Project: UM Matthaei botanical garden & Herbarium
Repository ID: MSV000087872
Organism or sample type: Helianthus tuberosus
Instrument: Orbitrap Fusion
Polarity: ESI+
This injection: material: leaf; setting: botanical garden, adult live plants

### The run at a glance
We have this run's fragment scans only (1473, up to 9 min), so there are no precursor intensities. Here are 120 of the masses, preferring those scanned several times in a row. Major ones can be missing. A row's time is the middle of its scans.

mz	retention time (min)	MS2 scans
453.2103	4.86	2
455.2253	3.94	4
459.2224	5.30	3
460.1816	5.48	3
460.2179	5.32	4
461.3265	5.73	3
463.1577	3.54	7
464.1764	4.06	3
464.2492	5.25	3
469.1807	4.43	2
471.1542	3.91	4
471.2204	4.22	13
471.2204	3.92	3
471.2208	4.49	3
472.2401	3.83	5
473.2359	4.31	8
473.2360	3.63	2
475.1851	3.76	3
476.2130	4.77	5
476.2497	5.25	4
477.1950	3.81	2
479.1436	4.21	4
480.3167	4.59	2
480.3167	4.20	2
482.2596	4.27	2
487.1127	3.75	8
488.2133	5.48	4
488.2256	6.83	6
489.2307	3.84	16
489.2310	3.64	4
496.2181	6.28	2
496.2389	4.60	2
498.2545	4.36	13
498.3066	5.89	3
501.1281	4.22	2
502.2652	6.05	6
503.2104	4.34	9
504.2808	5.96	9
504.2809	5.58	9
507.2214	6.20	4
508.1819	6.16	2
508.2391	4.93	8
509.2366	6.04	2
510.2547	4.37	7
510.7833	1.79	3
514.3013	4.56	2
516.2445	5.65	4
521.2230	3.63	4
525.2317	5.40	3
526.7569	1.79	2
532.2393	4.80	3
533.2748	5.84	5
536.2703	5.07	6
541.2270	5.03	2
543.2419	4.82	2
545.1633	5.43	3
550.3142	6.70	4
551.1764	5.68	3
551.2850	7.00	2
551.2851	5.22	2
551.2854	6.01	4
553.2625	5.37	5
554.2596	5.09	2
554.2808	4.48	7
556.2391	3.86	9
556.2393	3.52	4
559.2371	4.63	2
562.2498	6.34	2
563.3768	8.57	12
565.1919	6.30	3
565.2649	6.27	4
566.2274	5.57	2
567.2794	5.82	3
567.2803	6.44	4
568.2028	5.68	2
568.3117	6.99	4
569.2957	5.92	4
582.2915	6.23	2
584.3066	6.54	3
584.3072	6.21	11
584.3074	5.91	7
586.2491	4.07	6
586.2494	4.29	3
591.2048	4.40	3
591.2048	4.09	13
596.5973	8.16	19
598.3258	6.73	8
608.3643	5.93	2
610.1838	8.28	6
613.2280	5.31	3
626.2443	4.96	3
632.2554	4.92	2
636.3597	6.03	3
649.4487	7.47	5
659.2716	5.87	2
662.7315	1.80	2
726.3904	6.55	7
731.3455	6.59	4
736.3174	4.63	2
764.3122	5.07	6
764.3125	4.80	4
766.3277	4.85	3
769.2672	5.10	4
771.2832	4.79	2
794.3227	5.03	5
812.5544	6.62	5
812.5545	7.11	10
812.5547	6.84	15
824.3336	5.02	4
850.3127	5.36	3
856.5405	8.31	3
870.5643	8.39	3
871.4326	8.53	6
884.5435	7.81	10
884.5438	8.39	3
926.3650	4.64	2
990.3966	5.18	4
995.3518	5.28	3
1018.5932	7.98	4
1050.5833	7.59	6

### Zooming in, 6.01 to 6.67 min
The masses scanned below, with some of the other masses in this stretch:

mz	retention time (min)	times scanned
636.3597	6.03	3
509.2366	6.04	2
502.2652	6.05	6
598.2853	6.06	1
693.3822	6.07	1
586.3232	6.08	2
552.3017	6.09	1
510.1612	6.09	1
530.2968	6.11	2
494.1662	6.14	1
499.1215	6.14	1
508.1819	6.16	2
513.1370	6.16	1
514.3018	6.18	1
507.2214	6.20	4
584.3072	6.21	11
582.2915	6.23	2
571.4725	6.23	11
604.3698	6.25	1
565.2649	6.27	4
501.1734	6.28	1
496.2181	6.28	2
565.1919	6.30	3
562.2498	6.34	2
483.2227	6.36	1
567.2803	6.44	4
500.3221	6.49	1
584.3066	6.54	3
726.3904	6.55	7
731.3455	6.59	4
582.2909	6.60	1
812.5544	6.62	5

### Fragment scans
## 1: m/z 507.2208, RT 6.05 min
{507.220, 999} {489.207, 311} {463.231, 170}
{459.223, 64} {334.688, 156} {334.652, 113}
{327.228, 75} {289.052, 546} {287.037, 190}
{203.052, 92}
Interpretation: Tentative composition C24H36NaO10+.

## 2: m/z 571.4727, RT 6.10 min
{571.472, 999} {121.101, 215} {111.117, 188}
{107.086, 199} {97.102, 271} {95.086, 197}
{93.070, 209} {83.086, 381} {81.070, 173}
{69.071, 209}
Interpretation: Tentative composition C37H63O4+.
Fragment ions: 571.472 precursor; 121.101 C9H13+; 111.117 C8H15+; 107.086 C8H11+; 97.102 C7H13+; 95.086 C7H11+; 93.070 C7H9+; 83.086 C6H11+; 81.070 C6H9+; 69.071 C5H9+

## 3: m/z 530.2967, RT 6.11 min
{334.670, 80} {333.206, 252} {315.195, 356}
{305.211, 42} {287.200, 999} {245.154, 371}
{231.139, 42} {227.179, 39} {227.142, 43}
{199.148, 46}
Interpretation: Ion C26H44NO10+, likely [M+NH4]+ of C26H40O10; structure open.
Fragment ions: 333.206 C20H29O4+; 305.211 C19H29O3+; 287.200 C19H27O2+; 245.154 C16H21O2+; 227.142 C16H19O+; 199.148 C15H19+

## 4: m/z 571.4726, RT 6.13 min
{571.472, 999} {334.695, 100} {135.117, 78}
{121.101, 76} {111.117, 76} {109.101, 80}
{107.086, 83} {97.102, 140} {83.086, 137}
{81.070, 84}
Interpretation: Tentative composition C37H63O4+.
Fragment ions: 571.472 precursor; 135.117 C10H15+; 121.101 C9H13+; 111.117 C8H15+; 109.101 C8H13+; 107.086 C8H11+; 97.102 C7H13+; 83.086 C6H11+; 81.070 C6H9+

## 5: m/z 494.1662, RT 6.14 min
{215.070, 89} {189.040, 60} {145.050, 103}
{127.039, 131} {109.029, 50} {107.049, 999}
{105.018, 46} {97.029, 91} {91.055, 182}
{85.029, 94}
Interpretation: Ion C23H28NO11+, likely [M+NH4]+ of C23H24O11; structure open. Likely class: Organooxygen compounds.
Fragment ions: 215.070 C13H11O3+; 189.040 C7H9O6+; 145.050 C6H9O4+; 127.039 C6H7O3+; 109.029 C6H5O2+; 107.049 C7H7O+; 105.018 C3H5O4+; 97.029 C5H5O2+; 91.055 C7H7+; 85.029 C4H5O2+
Chance of each structure for C23H24O11 [M+NH4]+: O=C(O)CC(=O)OCC1OC(Oc2ccccc2COC(=O)c2ccccc2)C(O)C(O)C1O (in silico): 0.16; none of these: 0.84

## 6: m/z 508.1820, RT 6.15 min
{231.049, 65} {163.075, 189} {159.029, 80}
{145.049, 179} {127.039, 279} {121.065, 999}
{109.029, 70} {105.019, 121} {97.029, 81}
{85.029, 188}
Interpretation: Ion C24H30NO11+, likely [M+NH4]+ of C24H26O11; structure open.
Fragment ions: 231.049 C9H11O7+; 163.075 C10H11O2+; 159.029 C6H7O5+; 145.049 C6H9O4+; 127.039 C6H7O3+; 121.065 C8H9O+; 109.029 C6H5O2+; 105.019 C3H5O4+; 97.029 C5H5O2+; 85.029 C4H5O2+

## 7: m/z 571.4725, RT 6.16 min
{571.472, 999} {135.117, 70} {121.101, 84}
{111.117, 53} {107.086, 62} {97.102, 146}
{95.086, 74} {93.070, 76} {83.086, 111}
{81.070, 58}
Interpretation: Tentative composition C37H63O4+.
Fragment ions: 571.472 precursor; 135.117 C10H15+; 121.101 C9H13+; 111.117 C8H15+; 107.086 C8H11+; 97.102 C7H13+; 95.086 C7H11+; 93.070 C7H9+; 83.086 C6H11+; 81.070 C6H9+

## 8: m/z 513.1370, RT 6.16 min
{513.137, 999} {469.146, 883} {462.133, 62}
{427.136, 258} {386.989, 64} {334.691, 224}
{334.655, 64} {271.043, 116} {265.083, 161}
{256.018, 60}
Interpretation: Elutes with scan 6, and together they fit one molecule, C24H26O11, as [M+NH4]+ there and [M+Na]+ here. That would make the ion C24H26NaO11+.
Fragment ions: 513.137 precursor; 469.146 C23H26NaO9+ (CO2 lost); 427.136 C21H24NaO8+ (C3H2O3 lost); 271.043 C9H12NaO8+; 265.083 C15H14NaO3+

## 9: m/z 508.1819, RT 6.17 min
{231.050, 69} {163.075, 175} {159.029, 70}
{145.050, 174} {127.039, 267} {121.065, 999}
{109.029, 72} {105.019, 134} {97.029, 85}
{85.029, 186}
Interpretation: Ion C24H30NO11+, likely [M+NH4]+ of C24H26O11; structure open.
Fragment ions: 231.050 C9H11O7+; 163.075 C10H11O2+; 159.029 C6H7O5+; 145.050 C6H9O4+; 127.039 C6H7O3+; 121.065 C8H9O+; 109.029 C6H5O2+; 105.019 C3H5O4+; 97.029 C5H5O2+; 85.029 C4H5O2+

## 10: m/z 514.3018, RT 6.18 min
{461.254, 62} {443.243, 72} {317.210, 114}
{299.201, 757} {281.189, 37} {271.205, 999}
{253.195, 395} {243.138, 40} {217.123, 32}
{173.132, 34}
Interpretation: Ion C26H44NO9+, likely [M+NH4]+ of C26H40O9; structure open.
Fragment ions: 461.254 C26H37O7+ (2 H2O + NH3 lost); 443.243 C26H35O6+; 317.210 C20H29O3+; 271.205 C19H27O+; 253.195 C19H25+

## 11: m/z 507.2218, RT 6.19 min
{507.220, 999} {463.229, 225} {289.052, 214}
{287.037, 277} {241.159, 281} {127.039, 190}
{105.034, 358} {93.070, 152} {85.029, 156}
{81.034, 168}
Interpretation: Ion C24H36NaO10+, likely [M+Na]+ of C24H36O10; structure open. This scan alone may not settle the call.
Fragment ions: 507.220 precursor; 463.229 C23H36NaO8+ (CO2 lost); 289.052 C9H14NaO9+; 287.037 C9H12NaO9+; 241.159 C17H21O+; 127.039 C6H7O3+; 105.034 C7H5O+; 93.070 C7H9+; 85.029 C4H5O2+; 81.034 C5H5O+

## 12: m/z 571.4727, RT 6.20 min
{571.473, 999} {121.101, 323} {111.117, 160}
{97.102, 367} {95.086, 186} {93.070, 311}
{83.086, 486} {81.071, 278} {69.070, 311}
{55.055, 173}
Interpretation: Tentative composition C37H63O4+.
Fragment ions: 571.473 precursor; 121.101 C9H13+; 111.117 C8H15+; 97.102 C7H13+; 95.086 C7H11+; 93.070 C7H9+; 83.086 C6H11+; 81.071 C6H9+; 69.070 C5H9+; 55.055 C4H7+

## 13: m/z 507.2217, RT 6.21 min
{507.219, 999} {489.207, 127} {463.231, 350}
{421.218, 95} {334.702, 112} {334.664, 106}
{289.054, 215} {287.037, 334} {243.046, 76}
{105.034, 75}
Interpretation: Ion C24H36NaO10+, likely [M+Na]+ of C24H36O10; structure open. Likely class: Prenol lipids. This scan alone may not settle the call.
Fragment ions: 507.219 precursor; 463.231 C23H36NaO8+ (CO2 lost); 421.218 C21H34NaO7+ (C3H2O3 lost); 289.054 C9H14NaO9+; 287.037 C9H12NaO9+; 105.034 C7H5O+

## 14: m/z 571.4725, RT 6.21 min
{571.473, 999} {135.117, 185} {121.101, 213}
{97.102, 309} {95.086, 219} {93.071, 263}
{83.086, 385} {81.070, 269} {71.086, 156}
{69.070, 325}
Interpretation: Tentative composition C37H63O4+.
Fragment ions: 571.473 precursor; 135.117 C10H15+; 121.101 C9H13+; 97.102 C7H13+; 95.086 C7H11+; 93.071 C7H9+; 83.086 C6H11+; 81.070 C6H9+; 71.086 C5H11+; 69.070 C5H9+

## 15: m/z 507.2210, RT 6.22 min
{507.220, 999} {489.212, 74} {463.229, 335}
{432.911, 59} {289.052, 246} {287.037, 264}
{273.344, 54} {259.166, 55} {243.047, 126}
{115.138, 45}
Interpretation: Ion C24H36NaO10+, likely [M+Na]+ of C24H36O10; structure open.
Fragment ions: 507.220 precursor; 489.212 C24H34NaO9+ (H2O lost); 463.229 C23H36NaO8+ (CO2 lost); 289.052 C9H14NaO9+; 287.037 C9H12NaO9+; 243.047 C8H12NaO7+

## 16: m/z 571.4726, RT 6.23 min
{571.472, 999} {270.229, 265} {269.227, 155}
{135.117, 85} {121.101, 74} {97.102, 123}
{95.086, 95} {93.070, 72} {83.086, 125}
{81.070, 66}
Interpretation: Tentative composition C37H63O4+.
Fragment ions: 571.472 precursor; 269.227 C20H29+; 135.117 C10H15+; 121.101 C9H13+; 97.102 C7H13+; 95.086 C7H11+; 93.070 C7H9+; 83.086 C6H11+; 81.070 C6H9+

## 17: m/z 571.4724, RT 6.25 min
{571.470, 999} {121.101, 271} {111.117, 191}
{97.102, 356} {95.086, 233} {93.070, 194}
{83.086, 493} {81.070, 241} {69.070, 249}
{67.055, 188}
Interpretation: Tentative composition C37H63O4+.
Fragment ions: 571.470 precursor; 121.101 C9H13+; 111.117 C8H15+; 97.102 C7H13+; 95.086 C7H11+; 93.070 C7H9+; 83.086 C6H11+; 81.070 C6H9+; 69.070 C5H9+; 67.055 C5H7+

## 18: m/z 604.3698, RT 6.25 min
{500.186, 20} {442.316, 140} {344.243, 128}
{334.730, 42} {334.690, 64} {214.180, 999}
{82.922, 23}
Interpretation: Ion C30H54NO11+, likely [M+H]+ of C30H53NO11; structure open. This ion alone may not settle the call.
Fragment ions: 442.316 C24H44NO6+; 344.243 C18H34NO5+; 214.180 C12H24NO2+

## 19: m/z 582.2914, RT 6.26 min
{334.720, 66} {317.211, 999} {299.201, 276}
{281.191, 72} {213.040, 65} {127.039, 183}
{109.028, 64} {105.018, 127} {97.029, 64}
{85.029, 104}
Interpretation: Ion C29H44NO11+, likely [M+NH4]+ of C29H40O11; structure open.
Fragment ions: 317.211 C20H29O3+; 299.201 C20H27O2+; 281.191 C20H25O+; 213.040 C9H9O6+; 127.039 C6H7O3+; 109.028 C6H5O2+; 105.018 C3H5O4+; 97.029 C5H5O2+; 85.029 C4H5O2+

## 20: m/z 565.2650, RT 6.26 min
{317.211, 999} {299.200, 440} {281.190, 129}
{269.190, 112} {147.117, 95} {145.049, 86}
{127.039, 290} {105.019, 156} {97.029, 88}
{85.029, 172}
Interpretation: Elutes with scan 19, and together they fit one molecule, C29H40O11, as [M+NH4]+ there and [M+H]+ here. The ion is then C29H41O11+.
Fragment ions: 317.211 C20H29O3+; 299.200 C20H27O2+; 281.190 C20H25O+; 269.190 C19H25O+; 147.117 C11H15+; 145.049 C6H9O4+; 127.039 C6H7O3+; 105.019 C3H5O4+; 97.029 C5H5O2+; 85.029 C4H5O2+

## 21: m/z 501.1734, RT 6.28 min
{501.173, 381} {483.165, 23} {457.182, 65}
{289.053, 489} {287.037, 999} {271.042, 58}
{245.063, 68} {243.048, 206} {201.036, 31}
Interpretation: Ion C24H30NaO10+, likely [M+Na]+ of C24H30O10; structure open.
Fragment ions: 501.173 precursor; 457.182 C23H30NaO8+ (CO2 lost); 289.053 C9H14NaO9+; 287.037 C9H12NaO9+; 271.042 C9H12NaO8+; 245.063 C8H14NaO7+; 243.048 C8H12NaO7+

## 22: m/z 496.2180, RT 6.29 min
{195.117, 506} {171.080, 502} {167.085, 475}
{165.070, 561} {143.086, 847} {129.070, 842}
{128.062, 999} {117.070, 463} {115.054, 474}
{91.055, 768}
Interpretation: Elutes with scan 21, and the two masses fit one molecule, C24H30O10, as [M+Na]+ there and [M+NH4]+ here. That would make the ion C24H34NO10+.
Fragment ions: 195.117 C15H15+; 171.080 C12H11O+; 167.085 C13H11+; 165.070 C13H9+; 143.086 C11H11+; 129.070 C10H9+; 128.062 C10H8+•; 117.070 C9H9+; 115.054 C9H7+; 91.055 C7H7+

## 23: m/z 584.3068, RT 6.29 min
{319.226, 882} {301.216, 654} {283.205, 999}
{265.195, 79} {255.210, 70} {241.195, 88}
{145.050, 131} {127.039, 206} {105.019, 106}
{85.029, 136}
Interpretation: Ion C29H46NO11+, likely [M+NH4]+ of C29H42O11; structure open.
Fragment ions: 319.226 C20H31O3+; 301.216 C20H29O2+; 283.205 C20H27O+; 265.195 C20H25+; 255.210 C19H27+; 241.195 C18H25+; 145.050 C6H9O4+; 127.039 C6H7O3+; 105.019 C3H5O4+; 85.029 C4H5O2+

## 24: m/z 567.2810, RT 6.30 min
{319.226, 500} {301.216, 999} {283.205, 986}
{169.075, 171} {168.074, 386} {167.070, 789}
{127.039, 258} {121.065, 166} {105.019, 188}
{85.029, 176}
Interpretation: Ion C29H43O11+, likely [M+H]+ of C29H42O11; structure open.
Fragment ions: 319.226 C20H31O3+; 301.216 C20H29O2+; 283.205 C20H27O+; 167.070 C9H11O3+; 127.039 C6H7O3+; 121.065 C8H9O+; 105.019 C3H5O4+; 85.029 C4H5O2+

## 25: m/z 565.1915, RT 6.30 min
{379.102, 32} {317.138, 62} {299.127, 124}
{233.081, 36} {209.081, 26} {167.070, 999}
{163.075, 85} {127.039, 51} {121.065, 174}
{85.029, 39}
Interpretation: The ion is C27H33O13+.
Fragment ions: 317.138 C18H21O5+; 299.127 C18H19O4+; 167.070 C9H11O3+; 163.075 C10H11O2+; 127.039 C6H7O3+; 121.065 C8H9O+

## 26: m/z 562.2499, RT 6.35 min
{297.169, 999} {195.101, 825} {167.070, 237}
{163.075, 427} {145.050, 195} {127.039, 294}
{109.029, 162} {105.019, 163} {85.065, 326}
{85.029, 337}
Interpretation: Ion C25H40NO13+, likely [M+NH4]+ of C25H36O13; structure open. Likely class: Saccharolipids.
Fragment ions: 297.169 C16H25O5+; 195.101 C11H15O3+; 167.070 C9H11O3+; 163.075 C10H11O2+; 145.050 C6H9O4+; 127.039 C6H7O3+; 109.029 C6H5O2+; 105.019 C3H5O4+; 85.065 C5H9O+; 85.029 C4H5O2+
Chance of each structure for C25H36O13 [M+NH4]+: COc1cc(CCCOC(=O)CC(C)C)cc(OC)c1OC1OC(COC(=O)CC(=O)O)C(O)C(O)C1O (in silico): 0.10; none of these: 0.90

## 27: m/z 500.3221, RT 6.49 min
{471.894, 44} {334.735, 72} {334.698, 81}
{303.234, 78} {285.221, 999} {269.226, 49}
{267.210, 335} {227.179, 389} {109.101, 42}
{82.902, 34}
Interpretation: Ion C26H46NO8+, likely [M+NH4]+ of C26H42O8; structure open. Much of the strong signal is not assigned to this ion.

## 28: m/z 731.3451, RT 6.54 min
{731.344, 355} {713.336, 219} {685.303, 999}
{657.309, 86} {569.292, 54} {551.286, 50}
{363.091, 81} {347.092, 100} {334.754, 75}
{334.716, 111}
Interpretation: Losses from the precursor: H2O to 713.336, C2H6O to 685.303. Ranked ion formulas (unconfirmed): C42H52ClN2O7+ 0.10; C43H47N4O7+ 0.09.

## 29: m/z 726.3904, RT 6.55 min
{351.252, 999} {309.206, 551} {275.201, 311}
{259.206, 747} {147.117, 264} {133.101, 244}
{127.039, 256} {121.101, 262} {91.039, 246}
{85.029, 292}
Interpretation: Ranked ion formulas (unconfirmed): C33H60NO16+ 0.81. If right, neutral C33H56O16, [M+NH4]+. If C33H60NO16+: assigned ions: 351.252 C21H35O4+, 309.206 C18H29O4+, 275.201 C18H27O2+, 259.206 C18H27O+, 147.117 C11H15+, 133.101 C10H13+, 127.039 C6H7O3+, 121.101 C9H13+, 91.039 C3H7O3+, 85.029 C4H5O2+.

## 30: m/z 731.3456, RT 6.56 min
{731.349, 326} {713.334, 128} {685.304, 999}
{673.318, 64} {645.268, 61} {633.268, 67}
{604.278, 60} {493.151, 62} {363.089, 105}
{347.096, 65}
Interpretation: Losses from the precursor: H2O to 713.334, C2H6O to 685.304.

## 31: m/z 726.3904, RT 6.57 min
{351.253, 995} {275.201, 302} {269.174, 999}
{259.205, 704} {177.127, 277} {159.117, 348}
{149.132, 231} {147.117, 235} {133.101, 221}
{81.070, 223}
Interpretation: Tentative composition C33H60NO16+.
Fragment ions: 351.253 C21H35O4+; 275.201 C18H27O2+; 269.174 C15H25O4+; 259.205 C18H27O+; 177.127 C12H17O+; 159.117 C12H15+; 149.132 C11H17+; 147.117 C11H15+; 133.101 C10H13+; 81.070 C6H9+

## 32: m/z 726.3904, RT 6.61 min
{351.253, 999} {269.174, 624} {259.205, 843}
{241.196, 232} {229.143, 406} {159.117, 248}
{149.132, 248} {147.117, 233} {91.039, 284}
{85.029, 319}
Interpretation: Tentative composition C33H60NO16+.
Fragment ions: 351.253 C21H35O4+; 269.174 C15H25O4+; 259.205 C18H27O+; 241.196 C18H25+; 229.143 C12H21O4+; 159.117 C12H15+; 149.132 C11H17+; 147.117 C11H15+; 91.039 C3H7O3+; 85.029 C4H5O2+

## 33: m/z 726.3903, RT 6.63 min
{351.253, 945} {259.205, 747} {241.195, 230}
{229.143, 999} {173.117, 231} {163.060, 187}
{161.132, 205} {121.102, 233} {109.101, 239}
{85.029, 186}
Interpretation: Tentative composition C33H60NO16+.
Fragment ions: 351.253 C21H35O4+; 259.205 C18H27O+; 241.195 C18H25+; 229.143 C12H21O4+; 173.117 C9H17O3+; 163.060 C6H11O5+; 161.132 C12H17+; 121.102 C9H13+; 109.101 C8H13+; 85.029 C4H5O2+

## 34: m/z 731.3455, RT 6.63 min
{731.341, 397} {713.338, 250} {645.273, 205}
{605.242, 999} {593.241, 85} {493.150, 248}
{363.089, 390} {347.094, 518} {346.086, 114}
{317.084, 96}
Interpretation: Tentative composition C33H56NaO16+.
Fragment ions: 731.341 precursor; 713.338 C33H54NaO15+ (H2O lost); 605.242 C25H42NaO15+; 593.241 C24H42NaO15+; 363.089 C12H20NaO11+; 347.094 C12H20NaO10+; 317.084 C11H18NaO9+

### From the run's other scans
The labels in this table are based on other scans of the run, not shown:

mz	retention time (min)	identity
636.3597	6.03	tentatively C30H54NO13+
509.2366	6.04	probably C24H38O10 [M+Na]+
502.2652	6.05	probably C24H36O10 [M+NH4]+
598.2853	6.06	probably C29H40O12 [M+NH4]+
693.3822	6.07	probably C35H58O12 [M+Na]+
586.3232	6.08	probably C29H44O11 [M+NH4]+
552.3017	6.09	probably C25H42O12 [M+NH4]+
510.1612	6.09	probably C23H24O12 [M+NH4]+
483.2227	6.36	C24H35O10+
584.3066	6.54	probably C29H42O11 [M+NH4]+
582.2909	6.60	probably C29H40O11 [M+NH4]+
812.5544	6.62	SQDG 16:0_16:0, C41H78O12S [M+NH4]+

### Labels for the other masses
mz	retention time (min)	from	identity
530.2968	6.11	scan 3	probably C26H40O10 [M+NH4]+
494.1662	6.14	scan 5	probably C23H24O11 [M+NH4]+
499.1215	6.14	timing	probably [M+Na]+ of the molecule that gives 494.1662 (C23H24O11)
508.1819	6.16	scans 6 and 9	probably C24H26O11 [M+NH4]+
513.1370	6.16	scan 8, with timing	probably [M+Na]+ of the molecule that gives 508.1819 (C24H26O11)
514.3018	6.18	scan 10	probably C26H40O9 [M+NH4]+
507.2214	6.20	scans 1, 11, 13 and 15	probably C24H36O10 [M+Na]+
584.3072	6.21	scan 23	probably C29H42O11 [M+NH4]+
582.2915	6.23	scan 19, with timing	probably [M+NH4]+ of the molecule that gives 565.2649 (C29H40O11)
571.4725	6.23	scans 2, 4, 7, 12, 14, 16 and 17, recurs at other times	tentatively C37H63O4+ (perhaps background, or a peak's tail)
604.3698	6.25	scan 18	probably C30H53NO11 [M+H]+
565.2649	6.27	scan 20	probably C29H40O11 [M+H]+
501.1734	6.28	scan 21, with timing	probably [M+Na]+ of the molecule that gives 496.2181 (C24H30O10)
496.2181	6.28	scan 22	probably C24H30O10 [M+NH4]+
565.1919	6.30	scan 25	C27H33O13+
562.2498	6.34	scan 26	probably C25H36O13 [M+NH4]+
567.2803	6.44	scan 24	probably C29H42O11 [M+H]+
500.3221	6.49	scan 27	probably C26H42O8 [M+NH4]+ (the spectrum may be mixed)
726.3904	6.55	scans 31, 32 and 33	tentatively C33H60NO16+
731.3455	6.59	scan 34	tentatively C33H56NaO16+

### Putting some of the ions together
- At 6.14 min, 2 masses probably come from one molecule, C23H24O11: 494.1662 [M+NH4]+ and 499.1215 [M+Na]+.
- At 6.16 min, 2 masses probably come from one molecule, C24H26O11: 508.1819 [M+NH4]+ and 513.1370 [M+Na]+.
- At 6.27 min, 2 masses probably come from one molecule, C29H40O11: 565.2649 [M+H]+ and 582.2915 [M+NH4]+.
- At 6.28 min, 2 masses probably come from one molecule, C24H30O10: 496.2181 [M+NH4]+ and 501.1734 [M+Na]+.